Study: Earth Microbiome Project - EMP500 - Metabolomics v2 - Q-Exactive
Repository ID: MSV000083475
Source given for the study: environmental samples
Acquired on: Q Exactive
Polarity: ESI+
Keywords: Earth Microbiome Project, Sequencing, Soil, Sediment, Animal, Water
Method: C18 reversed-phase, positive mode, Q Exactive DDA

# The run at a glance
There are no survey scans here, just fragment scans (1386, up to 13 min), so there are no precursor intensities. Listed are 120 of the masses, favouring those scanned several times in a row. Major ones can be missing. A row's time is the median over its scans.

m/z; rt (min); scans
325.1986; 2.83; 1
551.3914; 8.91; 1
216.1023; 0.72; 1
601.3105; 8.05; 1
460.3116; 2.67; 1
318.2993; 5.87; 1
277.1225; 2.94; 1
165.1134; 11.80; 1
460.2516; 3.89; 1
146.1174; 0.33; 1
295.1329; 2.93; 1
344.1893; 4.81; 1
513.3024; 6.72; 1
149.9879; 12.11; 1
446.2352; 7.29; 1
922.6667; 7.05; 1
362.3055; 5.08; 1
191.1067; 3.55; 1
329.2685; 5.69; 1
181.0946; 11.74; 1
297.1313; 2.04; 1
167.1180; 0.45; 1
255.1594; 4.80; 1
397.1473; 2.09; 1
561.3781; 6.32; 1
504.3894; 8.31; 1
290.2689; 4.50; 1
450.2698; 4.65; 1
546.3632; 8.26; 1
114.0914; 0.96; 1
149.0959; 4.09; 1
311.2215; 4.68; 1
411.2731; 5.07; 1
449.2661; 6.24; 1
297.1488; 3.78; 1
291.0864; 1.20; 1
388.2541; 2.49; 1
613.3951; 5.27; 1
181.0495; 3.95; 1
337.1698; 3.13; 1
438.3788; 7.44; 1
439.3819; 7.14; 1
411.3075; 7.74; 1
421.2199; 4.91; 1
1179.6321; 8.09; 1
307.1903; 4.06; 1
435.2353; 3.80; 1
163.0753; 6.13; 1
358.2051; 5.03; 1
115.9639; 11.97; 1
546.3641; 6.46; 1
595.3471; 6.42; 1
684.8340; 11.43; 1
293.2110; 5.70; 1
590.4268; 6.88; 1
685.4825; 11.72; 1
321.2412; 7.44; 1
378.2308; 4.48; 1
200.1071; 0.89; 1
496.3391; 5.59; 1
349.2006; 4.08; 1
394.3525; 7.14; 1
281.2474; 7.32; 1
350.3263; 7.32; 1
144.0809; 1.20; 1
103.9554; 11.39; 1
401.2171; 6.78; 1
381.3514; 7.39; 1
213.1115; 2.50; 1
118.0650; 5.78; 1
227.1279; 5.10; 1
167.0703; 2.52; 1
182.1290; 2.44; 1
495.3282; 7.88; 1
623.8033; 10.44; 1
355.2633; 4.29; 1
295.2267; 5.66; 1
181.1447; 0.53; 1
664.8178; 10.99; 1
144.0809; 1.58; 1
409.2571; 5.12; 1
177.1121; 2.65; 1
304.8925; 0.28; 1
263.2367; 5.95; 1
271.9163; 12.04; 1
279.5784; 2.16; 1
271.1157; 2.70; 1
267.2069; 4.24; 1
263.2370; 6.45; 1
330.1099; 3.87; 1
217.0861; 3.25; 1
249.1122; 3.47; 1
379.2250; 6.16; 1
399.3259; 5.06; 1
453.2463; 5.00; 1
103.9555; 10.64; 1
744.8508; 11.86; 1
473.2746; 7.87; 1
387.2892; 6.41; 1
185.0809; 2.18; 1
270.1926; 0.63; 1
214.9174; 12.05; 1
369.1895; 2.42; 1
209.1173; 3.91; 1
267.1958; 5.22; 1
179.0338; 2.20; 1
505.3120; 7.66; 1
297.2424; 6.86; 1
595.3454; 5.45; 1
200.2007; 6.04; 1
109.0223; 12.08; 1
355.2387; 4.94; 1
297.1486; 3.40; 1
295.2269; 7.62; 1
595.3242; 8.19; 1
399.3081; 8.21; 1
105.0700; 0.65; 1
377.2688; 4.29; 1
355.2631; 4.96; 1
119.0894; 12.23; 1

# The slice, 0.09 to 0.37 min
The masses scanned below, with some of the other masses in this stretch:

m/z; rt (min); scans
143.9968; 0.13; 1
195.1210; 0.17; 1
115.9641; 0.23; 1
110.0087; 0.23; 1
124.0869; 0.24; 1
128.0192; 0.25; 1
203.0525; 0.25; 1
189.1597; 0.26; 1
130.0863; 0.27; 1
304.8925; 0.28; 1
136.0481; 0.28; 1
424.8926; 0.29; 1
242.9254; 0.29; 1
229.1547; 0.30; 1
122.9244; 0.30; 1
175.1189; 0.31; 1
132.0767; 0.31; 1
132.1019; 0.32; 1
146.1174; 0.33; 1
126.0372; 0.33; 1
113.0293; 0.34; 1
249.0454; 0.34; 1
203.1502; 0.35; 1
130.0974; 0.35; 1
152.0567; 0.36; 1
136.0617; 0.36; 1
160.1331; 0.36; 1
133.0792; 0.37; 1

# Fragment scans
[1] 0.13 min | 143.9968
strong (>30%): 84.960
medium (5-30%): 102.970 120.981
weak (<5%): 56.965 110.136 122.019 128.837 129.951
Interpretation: Reads as inorganic or metal-containing ion.

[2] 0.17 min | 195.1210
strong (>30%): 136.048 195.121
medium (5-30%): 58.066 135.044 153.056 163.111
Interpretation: The ion is C11H16NO2+. What was isolated is the M+1 isotope of that ion.

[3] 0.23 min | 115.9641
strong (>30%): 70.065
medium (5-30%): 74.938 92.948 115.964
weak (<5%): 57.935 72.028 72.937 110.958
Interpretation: Likely nickel adduct ion: NiC2H4NO+. This scan alone may not settle the call.

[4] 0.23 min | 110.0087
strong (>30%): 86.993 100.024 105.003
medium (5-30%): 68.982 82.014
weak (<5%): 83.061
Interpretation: Likely magnesium adduct ion: MgC3H4NO2+.

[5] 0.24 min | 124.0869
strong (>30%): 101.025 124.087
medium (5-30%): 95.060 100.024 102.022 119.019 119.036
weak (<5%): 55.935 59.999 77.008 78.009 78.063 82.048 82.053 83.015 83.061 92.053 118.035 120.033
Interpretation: The ion is C6H10N3+. This scan alone may not settle the call. Much of the strong signal is not assigned to this ion.

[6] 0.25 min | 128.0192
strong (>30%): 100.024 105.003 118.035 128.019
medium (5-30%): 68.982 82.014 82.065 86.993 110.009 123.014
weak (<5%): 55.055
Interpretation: Likely magnesium adduct ion: MgC3H6NO3+.

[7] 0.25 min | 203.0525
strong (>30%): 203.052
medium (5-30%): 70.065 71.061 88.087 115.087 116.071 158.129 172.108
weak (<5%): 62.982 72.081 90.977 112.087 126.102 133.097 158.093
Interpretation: Low-mass fragments fit 71.061 C3H7N2+.

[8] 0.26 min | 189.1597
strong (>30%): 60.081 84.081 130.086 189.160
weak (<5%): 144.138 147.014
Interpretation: The ion is C9H21N2O2+. Class: Carboxylic acids and derivatives.
Fragment ions: 60.081: C3H10N+ (C6H11NO2 lost); 84.081: C5H10N+ (C4H11NO2 lost); 130.086: C6H12NO2+ (C3H9N lost); 189.160: C9H21N2O2+ (precursor)

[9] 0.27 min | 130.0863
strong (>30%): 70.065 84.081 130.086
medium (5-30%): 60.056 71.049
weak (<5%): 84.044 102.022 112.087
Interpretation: The ion is C6H12NO2+. May be an in-source fragment.
Fragment ions: 70.065: C4H8N+ (C2H4O2 lost); 71.049: C4H7O+ (C2H5NO lost); 84.081: C5H10N+ (CH2O2 lost); 130.086: C6H12NO2+ (precursor)

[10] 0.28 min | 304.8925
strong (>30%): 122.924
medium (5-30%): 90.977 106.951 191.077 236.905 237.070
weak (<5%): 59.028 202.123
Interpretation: Reads as inorganic or metal-containing ion.

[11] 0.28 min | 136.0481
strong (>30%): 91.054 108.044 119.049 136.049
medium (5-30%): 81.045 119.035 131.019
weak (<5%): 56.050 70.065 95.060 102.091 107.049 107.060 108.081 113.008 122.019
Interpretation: The ion is C4H7N3NaO+. This ion alone may not settle the call.

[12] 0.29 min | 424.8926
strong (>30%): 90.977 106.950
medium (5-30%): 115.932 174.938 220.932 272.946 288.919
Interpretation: Reads as inorganic or metal-containing ion.

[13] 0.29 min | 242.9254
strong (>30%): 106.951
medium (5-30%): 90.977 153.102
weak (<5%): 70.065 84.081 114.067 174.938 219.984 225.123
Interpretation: Reads as inorganic or metal-containing ion.

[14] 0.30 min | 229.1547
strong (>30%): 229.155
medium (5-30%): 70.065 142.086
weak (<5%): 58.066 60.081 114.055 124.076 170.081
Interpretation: [M]+ of C11H21N2O3, probably Tmap, CC(C(=O)N1CCCC1C(=O)[O-])[N+](C)(C)C.
Fragment ions: 58.066: C3H8N+ (C8H13NO3 lost); 60.081: C3H10N+ protonated trimethylamine; 70.065: C4H8N+ pyrrolinium (proline/pyrrolidine immonium); 114.055: C5H8NO2+ (C6H13NO lost); 124.076: C7H10NO+ (C4H11NO2 lost); 142.086: C7H12NO2+ (C4H9NO lost); 170.081: C8H12NO3+ (C3H9N lost); 229.155: C11H21N2O3+ (precursor)
Possible structures for C11H20N2O3 [M]+ (probability): Tmap, CC(C(=O)N1CCCC1C(=O)[O-])[N+](C)(C)C: 71%; something else: 29%

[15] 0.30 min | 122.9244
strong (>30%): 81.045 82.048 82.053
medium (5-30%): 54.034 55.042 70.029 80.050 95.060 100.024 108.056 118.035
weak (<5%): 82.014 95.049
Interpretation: No confident match or formula.

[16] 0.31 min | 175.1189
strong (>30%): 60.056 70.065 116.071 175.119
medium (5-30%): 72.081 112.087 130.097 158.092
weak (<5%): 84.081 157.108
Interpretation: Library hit: Arginine; C6H14N4O2; [M+H]+; N=C(N)NCCCC(N)C(=O)O.
Fragment ions: 70.065: C4H8N+ (C2H7N3O2 lost); 72.081: C4H10N+ (C2H5N3O2 lost); 112.087: C5H10N3+ (CH5NO2 lost); 116.071: C5H10NO2+ (*CCCC(N)C(=O)O); 130.097: C5H12N3O+ (CH3NO lost); 157.108: C6H13N4O+ (H2O lost); 158.092: C6H12N3O2+ (NH3 lost); 175.119: C6H15N4O2+ (precursor)

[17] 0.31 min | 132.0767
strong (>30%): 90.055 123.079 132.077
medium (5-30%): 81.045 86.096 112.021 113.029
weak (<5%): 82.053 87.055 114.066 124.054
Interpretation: [M+H]+ of C4H9N3O2, probably Creatine, CN(CC(=O)O)C(=N)N.
Fragment ions: 90.055: C3H8NO2+ (CH2N2 lost); 132.077: C4H10N3O2+ (precursor)
Possible structures for C4H9N3O2 [M+H]+ (probability): Creatine, CN(CC(=O)O)C(=N)N: 86%; something else: 14%

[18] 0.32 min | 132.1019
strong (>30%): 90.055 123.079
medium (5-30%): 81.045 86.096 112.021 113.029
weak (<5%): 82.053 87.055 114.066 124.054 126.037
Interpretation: The ion is C6H14NO2+. This scan alone may not settle the call.
Fragment ions: 86.096: C5H12N+ (CH2O2 lost); 90.055: C3H8NO2+ (C3H6 lost)

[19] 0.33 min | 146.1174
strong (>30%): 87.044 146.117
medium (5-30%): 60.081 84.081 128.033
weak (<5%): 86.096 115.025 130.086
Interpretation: The ion is C7H16NO2+.
Fragment ions: 60.081: C3H10N+ (C4H6O2 lost); 84.081: C5H10N+ (C2H6O2 lost); 87.044: C4H7O2+ (C3H9N lost); 146.117: C7H16NO2+ (precursor)

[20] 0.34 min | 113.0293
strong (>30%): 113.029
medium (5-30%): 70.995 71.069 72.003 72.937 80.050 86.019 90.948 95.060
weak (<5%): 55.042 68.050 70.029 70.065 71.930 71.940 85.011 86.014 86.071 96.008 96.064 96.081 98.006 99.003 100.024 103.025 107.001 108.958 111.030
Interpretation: Precursor loses HCN to 86.019. Low-mass fragments fit 80.050 C5H6N+, 68.050 C4H6N+.

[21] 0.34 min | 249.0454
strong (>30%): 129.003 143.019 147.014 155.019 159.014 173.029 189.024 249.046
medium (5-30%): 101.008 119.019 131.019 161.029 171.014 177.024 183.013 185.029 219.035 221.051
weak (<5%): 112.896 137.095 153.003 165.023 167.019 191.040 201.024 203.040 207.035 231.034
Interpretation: Precursor loses C2H4O2 to 189.024, CH2O2 + H2O to 185.029.

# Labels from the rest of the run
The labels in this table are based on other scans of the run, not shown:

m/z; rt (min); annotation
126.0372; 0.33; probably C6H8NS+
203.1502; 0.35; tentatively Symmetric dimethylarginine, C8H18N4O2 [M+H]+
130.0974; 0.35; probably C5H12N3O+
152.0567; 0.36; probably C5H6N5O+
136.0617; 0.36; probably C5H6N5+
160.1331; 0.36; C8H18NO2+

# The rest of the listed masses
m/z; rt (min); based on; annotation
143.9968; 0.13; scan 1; probably an inorganic or metal-containing ion
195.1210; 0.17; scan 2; perhaps an isotope peak of C11H16NO2+
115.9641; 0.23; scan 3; probably a nickel adduct ion
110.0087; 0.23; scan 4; probably a magnesium adduct ion
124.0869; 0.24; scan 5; probably C6H10N3+ (the spectrum may be mixed)
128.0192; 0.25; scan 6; probably a magnesium adduct ion
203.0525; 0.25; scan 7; no label
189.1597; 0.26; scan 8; C9H21N2O2+
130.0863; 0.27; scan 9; C6H12NO2+
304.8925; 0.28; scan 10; probably an inorganic or metal-containing ion
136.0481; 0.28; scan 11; probably C4H7N3NaO+
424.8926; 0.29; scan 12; probably an inorganic or metal-containing ion
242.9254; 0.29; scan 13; probably an inorganic or metal-containing ion
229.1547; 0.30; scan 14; likely Tmap, C11H21N2O3 [M]+
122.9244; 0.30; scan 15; no label
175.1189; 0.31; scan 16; putatively Arginine, C6H14N4O2 [M+H]+
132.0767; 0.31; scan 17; likely Creatine, C4H9N3O2 [M+H]+
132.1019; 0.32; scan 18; probably C6H14NO2+
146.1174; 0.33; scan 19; C7H16NO2+
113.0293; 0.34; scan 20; no label
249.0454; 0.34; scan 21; no label
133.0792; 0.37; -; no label